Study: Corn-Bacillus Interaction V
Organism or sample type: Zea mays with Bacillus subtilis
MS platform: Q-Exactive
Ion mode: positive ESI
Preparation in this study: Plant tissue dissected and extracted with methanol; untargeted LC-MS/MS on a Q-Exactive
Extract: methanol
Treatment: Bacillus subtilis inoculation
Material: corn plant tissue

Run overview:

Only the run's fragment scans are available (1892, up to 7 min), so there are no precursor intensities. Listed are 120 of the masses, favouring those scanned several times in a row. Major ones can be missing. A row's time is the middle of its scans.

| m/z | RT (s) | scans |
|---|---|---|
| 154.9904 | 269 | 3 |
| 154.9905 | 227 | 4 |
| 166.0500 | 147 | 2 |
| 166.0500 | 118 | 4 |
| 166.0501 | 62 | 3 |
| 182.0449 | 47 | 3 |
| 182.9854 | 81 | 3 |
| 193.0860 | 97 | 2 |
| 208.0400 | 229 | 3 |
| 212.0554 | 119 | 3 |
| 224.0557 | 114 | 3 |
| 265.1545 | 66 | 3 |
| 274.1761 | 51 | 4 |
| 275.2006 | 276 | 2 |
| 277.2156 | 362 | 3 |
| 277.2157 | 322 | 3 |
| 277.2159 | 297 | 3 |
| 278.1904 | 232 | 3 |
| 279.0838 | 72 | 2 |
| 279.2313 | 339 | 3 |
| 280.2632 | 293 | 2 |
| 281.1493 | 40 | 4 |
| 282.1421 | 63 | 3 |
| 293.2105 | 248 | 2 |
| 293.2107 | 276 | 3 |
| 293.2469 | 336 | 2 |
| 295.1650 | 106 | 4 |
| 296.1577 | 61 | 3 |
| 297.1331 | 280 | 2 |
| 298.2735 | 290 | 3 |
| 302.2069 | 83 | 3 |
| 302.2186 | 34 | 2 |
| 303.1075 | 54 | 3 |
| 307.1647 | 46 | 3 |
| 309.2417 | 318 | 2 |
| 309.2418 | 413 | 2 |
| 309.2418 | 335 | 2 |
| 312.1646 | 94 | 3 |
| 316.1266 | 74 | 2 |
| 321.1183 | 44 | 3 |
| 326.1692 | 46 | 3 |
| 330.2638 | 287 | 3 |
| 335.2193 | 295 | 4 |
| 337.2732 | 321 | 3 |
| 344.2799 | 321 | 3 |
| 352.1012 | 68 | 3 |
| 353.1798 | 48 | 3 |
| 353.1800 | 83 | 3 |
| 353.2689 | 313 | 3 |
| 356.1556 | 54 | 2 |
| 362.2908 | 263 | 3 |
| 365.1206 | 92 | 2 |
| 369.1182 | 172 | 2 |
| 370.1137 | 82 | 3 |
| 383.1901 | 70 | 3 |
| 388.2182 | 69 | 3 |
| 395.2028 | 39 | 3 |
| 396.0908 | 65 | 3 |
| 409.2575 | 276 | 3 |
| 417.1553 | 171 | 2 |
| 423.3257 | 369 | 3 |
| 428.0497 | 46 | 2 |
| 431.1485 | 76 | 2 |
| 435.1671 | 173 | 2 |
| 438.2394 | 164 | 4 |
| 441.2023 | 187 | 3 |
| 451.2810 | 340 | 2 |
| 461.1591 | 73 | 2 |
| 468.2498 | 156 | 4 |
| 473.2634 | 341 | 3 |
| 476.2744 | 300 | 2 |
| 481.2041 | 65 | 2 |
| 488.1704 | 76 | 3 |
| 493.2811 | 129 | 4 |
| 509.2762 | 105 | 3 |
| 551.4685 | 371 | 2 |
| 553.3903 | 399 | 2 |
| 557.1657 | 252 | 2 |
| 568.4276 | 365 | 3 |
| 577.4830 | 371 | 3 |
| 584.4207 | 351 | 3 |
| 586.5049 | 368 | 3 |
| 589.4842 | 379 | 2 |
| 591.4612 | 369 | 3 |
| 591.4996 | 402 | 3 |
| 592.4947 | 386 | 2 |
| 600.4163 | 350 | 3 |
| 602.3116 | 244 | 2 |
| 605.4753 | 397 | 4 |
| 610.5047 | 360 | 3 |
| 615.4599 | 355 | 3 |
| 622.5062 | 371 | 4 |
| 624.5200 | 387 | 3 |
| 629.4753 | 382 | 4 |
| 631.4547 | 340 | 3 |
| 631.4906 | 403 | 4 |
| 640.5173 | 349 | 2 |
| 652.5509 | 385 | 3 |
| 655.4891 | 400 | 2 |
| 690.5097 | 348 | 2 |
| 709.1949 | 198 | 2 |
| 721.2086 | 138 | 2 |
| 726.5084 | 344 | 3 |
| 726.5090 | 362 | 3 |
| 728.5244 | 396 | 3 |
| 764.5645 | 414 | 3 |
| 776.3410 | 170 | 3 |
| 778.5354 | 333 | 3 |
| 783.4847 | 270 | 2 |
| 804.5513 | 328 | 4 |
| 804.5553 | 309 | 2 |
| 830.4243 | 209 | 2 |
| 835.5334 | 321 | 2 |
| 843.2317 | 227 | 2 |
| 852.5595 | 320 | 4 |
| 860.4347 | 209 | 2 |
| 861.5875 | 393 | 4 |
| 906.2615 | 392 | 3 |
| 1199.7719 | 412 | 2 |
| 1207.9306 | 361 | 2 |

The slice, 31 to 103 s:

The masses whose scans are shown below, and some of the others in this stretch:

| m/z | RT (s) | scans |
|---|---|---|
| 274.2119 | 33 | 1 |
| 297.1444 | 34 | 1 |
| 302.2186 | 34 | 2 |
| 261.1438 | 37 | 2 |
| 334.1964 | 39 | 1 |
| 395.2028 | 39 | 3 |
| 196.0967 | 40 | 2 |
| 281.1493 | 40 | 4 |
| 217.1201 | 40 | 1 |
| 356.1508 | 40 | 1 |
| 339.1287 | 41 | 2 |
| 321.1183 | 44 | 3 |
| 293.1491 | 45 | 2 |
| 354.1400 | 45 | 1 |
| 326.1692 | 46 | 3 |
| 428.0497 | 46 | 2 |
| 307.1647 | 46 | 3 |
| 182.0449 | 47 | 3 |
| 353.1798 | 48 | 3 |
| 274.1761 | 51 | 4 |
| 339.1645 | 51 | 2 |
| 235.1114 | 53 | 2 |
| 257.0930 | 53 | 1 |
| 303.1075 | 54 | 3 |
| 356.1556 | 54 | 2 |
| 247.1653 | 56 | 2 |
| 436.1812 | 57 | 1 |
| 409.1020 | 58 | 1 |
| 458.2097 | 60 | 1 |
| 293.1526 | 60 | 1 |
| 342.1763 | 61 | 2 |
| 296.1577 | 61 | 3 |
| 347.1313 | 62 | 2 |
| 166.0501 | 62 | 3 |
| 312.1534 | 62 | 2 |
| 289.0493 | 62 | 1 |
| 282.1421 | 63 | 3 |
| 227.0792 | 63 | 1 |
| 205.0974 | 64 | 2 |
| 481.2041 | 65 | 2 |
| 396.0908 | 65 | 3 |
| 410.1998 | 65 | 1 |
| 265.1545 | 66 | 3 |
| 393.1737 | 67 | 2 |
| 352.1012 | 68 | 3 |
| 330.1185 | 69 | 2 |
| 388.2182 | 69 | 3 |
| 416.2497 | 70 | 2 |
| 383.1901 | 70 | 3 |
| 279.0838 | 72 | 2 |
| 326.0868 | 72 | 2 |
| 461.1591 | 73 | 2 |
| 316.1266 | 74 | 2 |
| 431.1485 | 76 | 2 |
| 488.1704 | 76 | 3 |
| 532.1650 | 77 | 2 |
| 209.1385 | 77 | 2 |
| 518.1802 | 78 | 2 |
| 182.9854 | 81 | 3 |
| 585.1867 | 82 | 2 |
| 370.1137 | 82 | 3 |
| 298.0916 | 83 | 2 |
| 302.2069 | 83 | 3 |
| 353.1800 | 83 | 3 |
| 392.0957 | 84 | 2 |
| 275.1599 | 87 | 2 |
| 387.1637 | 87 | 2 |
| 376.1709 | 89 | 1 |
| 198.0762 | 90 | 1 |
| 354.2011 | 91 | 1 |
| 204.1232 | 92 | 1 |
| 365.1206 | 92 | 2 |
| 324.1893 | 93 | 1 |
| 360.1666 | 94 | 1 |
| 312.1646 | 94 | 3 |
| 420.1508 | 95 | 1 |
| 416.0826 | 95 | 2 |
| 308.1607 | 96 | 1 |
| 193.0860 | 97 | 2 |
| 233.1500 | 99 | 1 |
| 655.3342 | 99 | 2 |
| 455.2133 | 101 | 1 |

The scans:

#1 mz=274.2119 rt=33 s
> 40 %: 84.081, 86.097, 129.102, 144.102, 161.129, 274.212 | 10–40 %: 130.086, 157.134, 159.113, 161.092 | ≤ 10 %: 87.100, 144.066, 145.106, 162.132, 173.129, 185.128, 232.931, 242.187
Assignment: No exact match. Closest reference: Lysyl-Isoleucine, CCC(C)C(NC(=O)C(N)CCCCN)C(=O)O ([M+H]+ 260.1969), shifted by +14.0157 (+CH2). (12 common, 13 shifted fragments) Ion C13H28N3O3+, neutral C13H27N3O3. The scaffold is a hypothesis.
Peak formulas, by exact mass: 84.081 = C5H10N+ | 86.097 = C5H12N+ | 129.102 = C6H13N2O+ | 130.086 = C6H12NO2+ | 144.066 = C6H10NO3+ | 144.102 = C7H14NO2+ | 157.134 = C8H17N2O+ | 161.092 = C6H13N2O3+ | 161.129 = C7H17N2O2+ | 185.128 = C9H17N2O2+ | 242.187 = C12H24N3O2+ | 274.212 = precursor

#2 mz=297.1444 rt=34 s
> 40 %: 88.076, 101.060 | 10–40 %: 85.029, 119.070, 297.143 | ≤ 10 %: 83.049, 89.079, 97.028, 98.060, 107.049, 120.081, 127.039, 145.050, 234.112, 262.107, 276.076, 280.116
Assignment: Best ion formula, uncertain: C14H21N2O5+. This ion alone may not settle the call.
Peak formulas, by exact mass: 83.049 = C5H7O+ | 85.029 = C4H5O2+ | 88.076 = C4H10NO+ | 97.028 = C5H5O2+ | 101.060 = C5H9O2+ | 107.049 = C7H7O+ | 119.070 = C5H11O3+ | 127.039 = C6H7O3+ | 145.050 = C6H9O4+ | 297.143 = precursor

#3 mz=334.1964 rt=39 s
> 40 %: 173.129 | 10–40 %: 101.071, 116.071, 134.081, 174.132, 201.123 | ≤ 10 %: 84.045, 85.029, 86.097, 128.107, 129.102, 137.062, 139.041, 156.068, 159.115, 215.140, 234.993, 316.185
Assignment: Likely formula C14H27N3O6 ([M+H]+, ion C14H28N3O6+).
Peak formulas, by exact mass: 86.097 = C5H12N+ | 101.071 = C4H9N2O+ | 116.071 = C5H10NO2+ | 128.107 = C7H14NO+ | 129.102 = C6H13N2O+ | 134.081 = C5H12NO3+ | 173.129 = C8H17N2O2+ | 201.123 = C9H17N2O3+ | 215.140 = C10H19N2O3+ | 316.185 = C14H26N3O5+

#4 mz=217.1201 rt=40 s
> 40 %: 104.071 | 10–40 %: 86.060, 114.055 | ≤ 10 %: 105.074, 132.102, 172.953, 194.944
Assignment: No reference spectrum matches. No formula scored well. By mass alone: 114.055 C5H8NO2+, 104.071 C4H10NO2+, 86.060 C4H8NO+.

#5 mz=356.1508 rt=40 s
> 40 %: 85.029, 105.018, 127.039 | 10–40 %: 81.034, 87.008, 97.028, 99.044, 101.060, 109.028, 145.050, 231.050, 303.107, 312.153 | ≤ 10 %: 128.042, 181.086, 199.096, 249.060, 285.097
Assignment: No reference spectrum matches. Ranked ion formulas (unconfirmed): C20H22NO5+, score 0.14. By mass alone: 105.018 C3H5O4+, 87.008 C3H3O3+, 85.029 C4H5O2+, 81.034 C5H5O+.

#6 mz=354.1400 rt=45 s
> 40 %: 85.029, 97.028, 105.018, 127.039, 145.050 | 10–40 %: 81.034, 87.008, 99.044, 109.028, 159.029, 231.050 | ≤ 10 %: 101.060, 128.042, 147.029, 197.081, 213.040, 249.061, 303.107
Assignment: Likely formula C13H20O10 ([M+NH4]+, ion C13H24NO10+).
Peak formulas, by exact mass: 81.034 = C5H5O+ | 85.029 = C4H5O2+ | 87.008 = C3H3O3+ | 97.028 = C5H5O2+ | 99.044 = C5H7O2+ | 105.018 = C3H5O4+ | 109.028 = C6H5O2+ | 127.039 = C6H7O3+ | 145.050 = C6H9O4+ | 159.029 = C6H7O5+ | 249.061 = C9H13O8+

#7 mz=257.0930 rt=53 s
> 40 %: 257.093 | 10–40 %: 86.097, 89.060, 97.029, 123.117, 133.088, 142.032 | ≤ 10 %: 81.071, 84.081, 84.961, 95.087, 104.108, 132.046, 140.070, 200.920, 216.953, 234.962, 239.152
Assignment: Likely formula C9H18N2O3S ([M+Na]+, ion C9H18N2NaO3S+). This ion alone may not settle the call.
Peak formulas, by exact mass: 81.071 = C6H9+ | 84.081 = C5H10N+ | 86.097 = C5H12N+ | 89.060 = C4H9O2+ | 95.087 = C7H11+ | 104.108 = C5H14NO+ | 123.117 = C9H15+ | 140.070 = C7H10NO2+ | 142.032 = C6H8NOS+ | 257.093 = precursor

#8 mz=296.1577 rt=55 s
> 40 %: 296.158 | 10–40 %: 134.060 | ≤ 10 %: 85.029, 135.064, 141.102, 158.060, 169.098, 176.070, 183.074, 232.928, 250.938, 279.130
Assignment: Best ion formula, uncertain: C12H23N3NaO4+.
Peak formulas, by exact mass: 85.029 = C4H5O2+ | 134.060 = C8H8NO+ | 141.102 = C7H13N2O+ | 169.098 = C8H13N2O2+ | 176.070 = C10H10NO2+ | 183.074 = C6H12N2NaO3+ | 279.130 = C12H20N2NaO4+ | 296.158 = precursor

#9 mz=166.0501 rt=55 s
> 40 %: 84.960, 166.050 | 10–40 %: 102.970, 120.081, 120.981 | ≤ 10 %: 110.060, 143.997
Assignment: Probably not a sample metabolite as such: calcium adduct ion, CaC2H12N3O3+.

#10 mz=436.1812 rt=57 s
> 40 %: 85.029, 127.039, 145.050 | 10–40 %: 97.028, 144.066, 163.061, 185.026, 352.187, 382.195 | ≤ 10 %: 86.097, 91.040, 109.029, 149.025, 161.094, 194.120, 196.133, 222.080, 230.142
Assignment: Likely formula C18H26O11 ([M+NH4]+, ion C18H30NO11+).
Candidates for C18H26O11 [M+NH4]+, with the chance of each: 22% OCC1OC(OC2C(Oc3ccccc3)OC(CO)C(O)C2O)C(O)C(O)C1O | 17% OCC1OC(OC2C(CO)OC(Oc3ccccc3)C(O)C2O)C(O)C(O)C1O | 61% none of these
Peak formulas, by exact mass: 85.029 = C4H5O2+ | 91.040 = C3H7O3+ | 97.028 = C5H5O2+ | 109.029 = C6H5O2+ | 127.039 = C6H7O3+ | 145.050 = C6H9O4+ | 163.061 = C6H11O5+ | 196.133 = C11H18NO2+

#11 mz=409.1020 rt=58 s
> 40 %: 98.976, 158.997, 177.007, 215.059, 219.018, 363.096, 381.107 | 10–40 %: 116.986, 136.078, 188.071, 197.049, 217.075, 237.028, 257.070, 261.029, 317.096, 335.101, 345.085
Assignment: Reads as metal adduct ion.

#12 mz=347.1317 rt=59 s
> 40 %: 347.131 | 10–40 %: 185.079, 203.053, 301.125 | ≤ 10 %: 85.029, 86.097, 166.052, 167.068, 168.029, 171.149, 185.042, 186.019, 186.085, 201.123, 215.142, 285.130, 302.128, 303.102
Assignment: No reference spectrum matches. No formula scored well. Precursor loses CH2O2 to 301.125, C6H10O5 to 185.079, C6H12O6 to 167.068. By mass alone: 86.097 C5H12N+, 85.029 C4H5O2+.

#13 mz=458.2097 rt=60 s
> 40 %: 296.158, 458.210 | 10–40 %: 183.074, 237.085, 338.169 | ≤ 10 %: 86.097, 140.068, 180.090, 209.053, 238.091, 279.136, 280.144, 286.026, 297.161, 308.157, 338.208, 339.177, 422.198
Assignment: Best ion formula, uncertain: C18H33N3NaO9+. This ion alone may not settle the call.
Peak formulas, by exact mass: 86.097 = C5H12N+ | 140.068 = C5H11NNaO2+ | 183.074 = C6H12N2NaO3+ | 209.053 = C7H10N2NaO4+ | 237.085 = C9H14N2NaO4+ | 296.158 = C12H23N3NaO4+ | 308.157 = C13H23N3NaO4+ | 338.169 = C14H25N3NaO5+ | 338.208 = C17H28N3O4+ | 458.210 = precursor

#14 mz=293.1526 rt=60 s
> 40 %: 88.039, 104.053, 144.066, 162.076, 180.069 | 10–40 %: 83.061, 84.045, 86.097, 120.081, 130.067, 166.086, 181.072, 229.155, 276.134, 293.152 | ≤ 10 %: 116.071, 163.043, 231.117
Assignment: Likely formula C12H24N2O4S ([M+H]+, ion C12H25N2O4S+). This scan alone may not settle the call.
Peak formulas, by exact mass: 83.061 = C4H7N2+ | 84.045 = C4H6NO+ | 86.097 = C5H12N+ | 88.039 = C3H6NO2+ | 104.053 = C4H10NS+ | 116.071 = C5H10NO2+ | 120.081 = C8H10N+ | 144.066 = C6H10NO3+ | 162.076 = C6H12NO4+ | 163.043 = C6H11O3S+ | 166.086 = C9H12NO2+ | 180.069 = C6H14NO3S+ | 229.155 = C11H21N2O3+ | 231.117 = C10H19N2O2S+ | 293.152 = precursor

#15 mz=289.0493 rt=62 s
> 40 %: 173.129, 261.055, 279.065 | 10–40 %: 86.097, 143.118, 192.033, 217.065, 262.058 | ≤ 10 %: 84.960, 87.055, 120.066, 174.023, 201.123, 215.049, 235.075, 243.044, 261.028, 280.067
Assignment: Probably not a sample metabolite as such: iron adduct ion, FeC12H18O3Na+. This scan alone may not settle the call.

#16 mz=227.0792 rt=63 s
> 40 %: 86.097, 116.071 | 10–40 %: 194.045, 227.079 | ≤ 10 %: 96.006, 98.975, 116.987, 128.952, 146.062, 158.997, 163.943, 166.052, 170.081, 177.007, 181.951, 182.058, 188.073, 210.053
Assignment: Likely Tryptophan, NC(Cc1c[nH]c2ccccc12)C(=O)O (C11H12N2O2, [M+Na]+). This ion alone may not settle the call.
Peak formulas, by exact mass: 96.006 = C2H3NNaO2+ | 116.071 = C5H10NO2+ | 182.058 = C10H9NNaO+ | 210.053 = C11H9NNaO2+ | 227.079 = precursor

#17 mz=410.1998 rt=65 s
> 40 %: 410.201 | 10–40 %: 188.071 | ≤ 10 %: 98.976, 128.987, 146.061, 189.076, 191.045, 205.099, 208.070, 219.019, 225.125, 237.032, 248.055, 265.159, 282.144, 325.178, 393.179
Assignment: The ion is C15H33NNaO10+. This ion alone may not settle the call.
Peak formulas, by exact mass: 146.061 = C9H8NO+ | 188.071 = C11H10NO2+ | 410.201 = precursor

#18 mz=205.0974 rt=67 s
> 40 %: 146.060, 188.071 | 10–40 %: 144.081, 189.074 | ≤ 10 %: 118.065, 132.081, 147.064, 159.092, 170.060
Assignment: Elutes with scan 16, and the two masses fit one molecule, C11H12N2O2, as [M+Na]+ there and [M+H]+ here. Tryptophan, C11H12N2O2, [M+H]+, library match (level 2). SMILES NC(Cc1c[nH]c2ccccc12)C(=O)O Alternative with the same formula: O=C(O)CNCc1c[nH]c2ccccc12.
Peak formulas, by exact mass: 118.065 = C8H8N+ | 132.081 = C9H10N+ | 144.081 = C10H10N+ | 146.060 = C9H8NO+ | 159.092 = C10H11N2+ | 170.060 = C11H8NO+ | 188.071 = C11H10NO2+

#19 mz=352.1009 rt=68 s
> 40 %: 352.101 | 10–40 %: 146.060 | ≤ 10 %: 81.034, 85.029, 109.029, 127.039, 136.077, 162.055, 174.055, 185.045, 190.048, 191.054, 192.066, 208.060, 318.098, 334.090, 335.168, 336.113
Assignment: Likely formula C14H19NO8 ([M+Na]+, ion C14H19NNaO8+). This ion alone may not settle the call.
Peak formulas, by exact mass: 81.034 = C5H5O+ | 85.029 = C4H5O2+ | 109.029 = C6H5O2+ | 127.039 = C6H7O3+ | 146.060 = C9H8NO+ | 162.055 = C9H8NO2+ | 174.055 = C10H8NO2+ | 185.045 = C8H9O5+ | 190.048 = C8H9NNaO3+ | 191.054 = C7H11O6+ | 192.066 = C10H10NO3+ | 208.060 = C10H10NO4+ | 334.090 = C14H17NNaO7+ | 352.101 = precursor

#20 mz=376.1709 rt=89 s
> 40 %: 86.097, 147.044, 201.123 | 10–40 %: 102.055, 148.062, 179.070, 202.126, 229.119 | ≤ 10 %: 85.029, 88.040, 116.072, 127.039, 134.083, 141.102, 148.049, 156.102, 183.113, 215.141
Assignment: Likely formula C15H25N3O8 ([M+H]+, ion C15H26N3O8+).
Peak formulas, by exact mass: 85.029 = C4H5O2+ | 86.097 = C5H12N+ | 102.055 = C4H8NO2+ | 127.039 = C6H7O3+ | 141.102 = C7H13N2O+ | 147.044 = C9H7O2+ | 148.062 = C8H8N2O+• | 156.102 = C8H14NO2+ | 179.070 = C10H11O3+ | 183.113 = C9H15N2O2+ | 201.123 = C9H17N2O3+ | 229.119 = C10H17N2O4+

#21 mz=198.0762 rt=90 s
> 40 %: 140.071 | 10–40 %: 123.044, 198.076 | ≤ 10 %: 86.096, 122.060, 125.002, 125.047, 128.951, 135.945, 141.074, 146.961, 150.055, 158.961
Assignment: Likely formula C9H11NO4 ([M+H]+, ion C9H12NO4+).
Candidates for C9H11NO4 [M+H]+, with the chance of each: 16% 2-hydroxy-N-(2-hydroxy-4-methoxyphenyl)acetamide, COc1ccc(NC(=O)CO)c(O)c1 | 3% COc1ccc(O)c(NC(=O)CO)c1 (in silico) | 81% none of these
Peak formulas, by exact mass: 122.060 = C7H8NO+ | 123.044 = C7H7O2+ | 140.071 = C7H10NO2+ | 198.076 = precursor

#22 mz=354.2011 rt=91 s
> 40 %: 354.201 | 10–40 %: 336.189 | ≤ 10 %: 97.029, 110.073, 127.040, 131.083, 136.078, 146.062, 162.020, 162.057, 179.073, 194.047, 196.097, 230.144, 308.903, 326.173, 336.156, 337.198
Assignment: Likely formula C15H29N3O5 ([M+Na]+, ion C15H29N3NaO5+). This ion alone may not settle the call.
Peak formulas, by exact mass: 97.029 = C5H5O2+ | 179.073 = C13H9N+• | 196.097 = C10H14NO3+ | 336.189 = C15H27N3NaO4+ | 354.201 = precursor

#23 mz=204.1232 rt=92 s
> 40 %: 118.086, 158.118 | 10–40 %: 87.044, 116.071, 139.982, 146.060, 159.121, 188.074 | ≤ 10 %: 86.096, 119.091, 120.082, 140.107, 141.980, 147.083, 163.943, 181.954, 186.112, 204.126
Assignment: The ion is C9H18NO4+.
Peak formulas, by exact mass: 86.096 = C5H12N+ | 87.044 = C4H7O2+ | 116.071 = C5H10NO2+ | 118.086 = C5H12NO2+ | 140.107 = C8H14NO+ | 158.118 = C8H16NO2+ | 186.112 = C9H16NO3+

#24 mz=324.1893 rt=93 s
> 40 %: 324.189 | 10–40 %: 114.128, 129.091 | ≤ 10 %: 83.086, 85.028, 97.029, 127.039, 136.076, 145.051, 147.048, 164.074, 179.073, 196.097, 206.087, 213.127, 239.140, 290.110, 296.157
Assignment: Likely formula C14H27N3O4 ([M+Na]+, ion C14H27N3NaO4+). This ion alone may not settle the call.
Peak formulas, by exact mass: 83.086 = C6H11+ | 85.028 = C4H5O2+ | 97.029 = C5H5O2+ | 114.128 = C7H16N+ | 127.039 = C6H7O3+ | 129.091 = C7H13O2+ | 136.076 = C8H10NO+ | 196.097 = C10H14NO3+ | 239.140 = C12H19N2O3+ | 296.157 = C12H23N3NaO4+ | 324.189 = precursor

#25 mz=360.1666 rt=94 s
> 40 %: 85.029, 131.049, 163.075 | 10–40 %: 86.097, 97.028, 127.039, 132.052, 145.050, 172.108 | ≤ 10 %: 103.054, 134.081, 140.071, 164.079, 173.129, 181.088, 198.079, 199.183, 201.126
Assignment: The ion is C16H26NO8+.
Peak formulas, by exact mass: 85.029 = C4H5O2+ | 97.028 = C5H5O2+ | 103.054 = C8H7+ | 127.039 = C6H7O3+ | 131.049 = C9H7O+ | 145.050 = C6H9O4+ | 163.075 = C10H11O2+ | 201.126 = C14H17O+

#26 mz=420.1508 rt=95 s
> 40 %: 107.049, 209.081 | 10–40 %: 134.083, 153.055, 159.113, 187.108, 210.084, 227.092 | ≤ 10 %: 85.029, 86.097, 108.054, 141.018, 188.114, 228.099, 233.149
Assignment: Likely formula C17H22O11 ([M+NH4]+, ion C17H26NO11+).
Peak formulas, by exact mass: 107.049 = C7H7O+ | 141.018 = C6H5O4+ | 153.055 = C8H9O3+ | 209.081 = C11H13O4+ | 227.092 = C11H15O5+

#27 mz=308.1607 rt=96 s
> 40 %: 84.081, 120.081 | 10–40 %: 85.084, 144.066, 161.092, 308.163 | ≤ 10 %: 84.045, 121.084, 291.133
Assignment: Likely formula C15H21N3O4 ([M+H]+, ion C15H22N3O4+).
Candidates for C15H21N3O4 [M+H]+, with the chance of each: 20% COC(=O)C(CCC(N)=O)NC(=O)C(N)Cc1ccccc1 (in silico) | 80% none of these
Peak formulas, by exact mass: 84.045 = C4H6NO+ | 84.081 = C5H10N+ | 120.081 = C8H10N+ | 144.066 = C6H10NO3+ | 161.092 = C6H13N2O3+ | 291.133 = C15H19N2O4+ | 308.163 = precursor

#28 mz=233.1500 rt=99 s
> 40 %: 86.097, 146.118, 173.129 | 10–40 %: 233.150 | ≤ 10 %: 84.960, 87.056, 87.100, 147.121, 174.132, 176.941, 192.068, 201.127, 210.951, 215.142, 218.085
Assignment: Likely formula C10H20N2O4 ([M+H]+, ion C10H21N2O4+).
Candidates for C10H20N2O4 [M+H]+, with the chance of each: 12% CCC(C)C(NC(=O)C(N)CO)C(=O)OC (in silico) | 88% none of these
Peak formulas, by exact mass: 86.097 = C5H12N+ | 87.056 = C3H7N2O+ | 146.118 = C7H16NO2+ | 173.129 = C8H17N2O2+ | 233.150 = precursor

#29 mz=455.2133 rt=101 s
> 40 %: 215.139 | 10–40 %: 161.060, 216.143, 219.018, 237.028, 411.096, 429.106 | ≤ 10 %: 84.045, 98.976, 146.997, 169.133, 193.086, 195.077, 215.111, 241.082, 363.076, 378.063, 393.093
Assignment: Likely formula C20H30N4O8 ([M+H]+, ion C20H31N4O8+).
Peak formulas, by exact mass: 84.045 = C4H6NO+ | 161.060 = C10H9O2+ | 169.133 = C9H17N2O+ | 193.086 = C11H13O3+ | 215.139 = C10H19N2O3+ | 237.028 = C10H7NO6+•

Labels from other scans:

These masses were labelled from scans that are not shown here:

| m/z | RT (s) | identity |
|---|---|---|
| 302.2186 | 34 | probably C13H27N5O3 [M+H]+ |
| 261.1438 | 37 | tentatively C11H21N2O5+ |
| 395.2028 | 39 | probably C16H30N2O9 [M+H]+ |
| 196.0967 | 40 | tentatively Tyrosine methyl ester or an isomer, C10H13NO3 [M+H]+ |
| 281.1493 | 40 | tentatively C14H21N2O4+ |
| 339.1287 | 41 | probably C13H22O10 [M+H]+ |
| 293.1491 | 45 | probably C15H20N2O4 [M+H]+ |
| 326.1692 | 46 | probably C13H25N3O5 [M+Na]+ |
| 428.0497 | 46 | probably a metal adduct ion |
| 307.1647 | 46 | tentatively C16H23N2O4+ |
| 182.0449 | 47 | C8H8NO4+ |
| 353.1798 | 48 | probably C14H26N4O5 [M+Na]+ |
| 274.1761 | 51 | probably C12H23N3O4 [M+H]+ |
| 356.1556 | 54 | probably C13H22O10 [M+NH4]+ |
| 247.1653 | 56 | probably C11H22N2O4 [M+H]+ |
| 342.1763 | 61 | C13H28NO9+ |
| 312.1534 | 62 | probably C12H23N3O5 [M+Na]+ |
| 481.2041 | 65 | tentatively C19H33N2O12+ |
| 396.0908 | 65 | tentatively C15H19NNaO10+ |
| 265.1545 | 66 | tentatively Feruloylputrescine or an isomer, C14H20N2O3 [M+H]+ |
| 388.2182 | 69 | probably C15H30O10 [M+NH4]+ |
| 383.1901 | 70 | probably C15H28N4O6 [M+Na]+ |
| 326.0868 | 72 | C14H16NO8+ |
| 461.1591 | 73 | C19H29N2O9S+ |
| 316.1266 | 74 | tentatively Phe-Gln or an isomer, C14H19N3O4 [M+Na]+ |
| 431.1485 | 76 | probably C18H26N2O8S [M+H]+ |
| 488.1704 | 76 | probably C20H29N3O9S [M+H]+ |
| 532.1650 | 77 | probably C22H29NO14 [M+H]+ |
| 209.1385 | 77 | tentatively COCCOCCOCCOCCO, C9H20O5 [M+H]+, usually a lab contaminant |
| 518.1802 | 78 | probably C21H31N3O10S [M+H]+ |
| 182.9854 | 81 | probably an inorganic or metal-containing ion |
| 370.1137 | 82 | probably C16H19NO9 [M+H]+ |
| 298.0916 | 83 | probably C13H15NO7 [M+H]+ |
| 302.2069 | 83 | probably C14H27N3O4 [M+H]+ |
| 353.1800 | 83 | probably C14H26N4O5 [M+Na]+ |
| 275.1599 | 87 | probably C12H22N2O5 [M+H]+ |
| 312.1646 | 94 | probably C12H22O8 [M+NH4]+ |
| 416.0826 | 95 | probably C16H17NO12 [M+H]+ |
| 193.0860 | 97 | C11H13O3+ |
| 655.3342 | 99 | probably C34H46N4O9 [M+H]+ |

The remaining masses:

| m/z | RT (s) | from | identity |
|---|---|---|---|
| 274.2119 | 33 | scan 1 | probably C13H27N3O3 [M+H]+ |
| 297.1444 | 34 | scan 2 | tentatively C14H21N2O5+ |
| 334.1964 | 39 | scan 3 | probably C14H27N3O6 [M+H]+ |
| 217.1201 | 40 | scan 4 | no label |
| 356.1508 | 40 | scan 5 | no label |
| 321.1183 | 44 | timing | probably [M+H-H2O]+ of the molecule that gives 339.1287 (C13H22O10) |
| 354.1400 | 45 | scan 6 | probably C13H20O10 [M+NH4]+ |
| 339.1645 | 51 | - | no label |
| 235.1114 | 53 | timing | probably [M+H]+ of the molecule that gives 257.0930 (C9H18N2O3S) |
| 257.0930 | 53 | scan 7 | probably C9H18N2O3S [M+Na]+ |
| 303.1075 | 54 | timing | probably [M+H-2H2O]+ of the molecule that gives 356.1556 (C13H22O10) |
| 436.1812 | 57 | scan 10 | probably C18H26O11 [M+NH4]+ |
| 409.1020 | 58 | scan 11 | probably a metal adduct ion |
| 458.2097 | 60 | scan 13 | tentatively C18H33N3NaO9+ |
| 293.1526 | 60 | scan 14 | probably C12H24N2O4S [M+H]+ |
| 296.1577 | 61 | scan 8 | tentatively C12H23N3NaO4+ |
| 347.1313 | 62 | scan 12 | no label |
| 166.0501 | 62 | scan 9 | probably a calcium adduct ion |
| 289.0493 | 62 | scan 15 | probably an iron adduct ion |
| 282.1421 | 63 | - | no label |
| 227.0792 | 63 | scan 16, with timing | probably [M+Na]+ of the molecule that gives 205.0974 (putatively Tryptophan or an isomer) |
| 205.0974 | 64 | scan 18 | putatively Tryptophan or an isomer, C11H12N2O2 [M+H]+ |
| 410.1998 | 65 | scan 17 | probably C15H33NNaO10+ |
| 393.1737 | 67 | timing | probably [M+Na]+ of the molecule that gives 388.2182 (C15H30O10) |
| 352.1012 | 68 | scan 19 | probably C14H19NO8 [M+Na]+ |
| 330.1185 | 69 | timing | probably [M+H]+ of the molecule that gives 352.1012 (C14H19NO8) |
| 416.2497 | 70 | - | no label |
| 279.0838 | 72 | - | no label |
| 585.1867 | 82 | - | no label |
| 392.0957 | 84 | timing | probably [M+Na]+ of the molecule that gives 370.1137 (C16H19NO9) |
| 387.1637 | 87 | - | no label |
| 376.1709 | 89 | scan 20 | probably C15H25N3O8 [M+H]+ |
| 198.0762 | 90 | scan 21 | probably C9H11NO4 [M+H]+ |
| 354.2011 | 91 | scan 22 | probably C15H29N3O5 [M+Na]+ |
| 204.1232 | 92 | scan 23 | C9H18NO4+ |
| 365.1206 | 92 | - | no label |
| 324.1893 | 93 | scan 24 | probably C14H27N3O4 [M+Na]+ |
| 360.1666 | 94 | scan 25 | C16H26NO8+ |
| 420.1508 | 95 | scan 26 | probably C17H22O11 [M+NH4]+ |
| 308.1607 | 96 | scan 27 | probably C15H21N3O4 [M+H]+ |
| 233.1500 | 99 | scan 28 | probably C10H20N2O4 [M+H]+ |
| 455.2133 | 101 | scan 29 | probably C20H30N4O8 [M+H]+ |

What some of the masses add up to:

- At 41 s, 2 masses probably come from one molecule, C13H22O10: 339.1287 [M+H]+ and 321.1183 [M+H-H2O]+.
- At 53 s, 2 masses probably come from one molecule, C9H18N2O3S: 257.0930 [M+Na]+ and 235.1114 [M+H]+.
- At 54 s, 2 masses probably come from one molecule, C13H22O10: 356.1556 [M+NH4]+ and 303.1075 [M+H-2H2O]+.
- At 64 s, 2 masses probably come from one molecule, putatively Tryptophan or an isomer (C11H12N2O2): 205.0974 [M+H]+ and 227.0792 [M+Na]+.
- At 68 s, 2 masses probably come from one molecule, C14H19NO8: 352.1012 [M+Na]+ and 330.1185 [M+H]+.
- At 69 s, 2 masses probably come from one molecule, C15H30O10: 388.2182 [M+NH4]+ and 393.1737 [M+Na]+.
- At 82 s, 2 masses probably come from one molecule, C16H19NO9: 370.1137 [M+H]+ and 392.0957 [M+Na]+.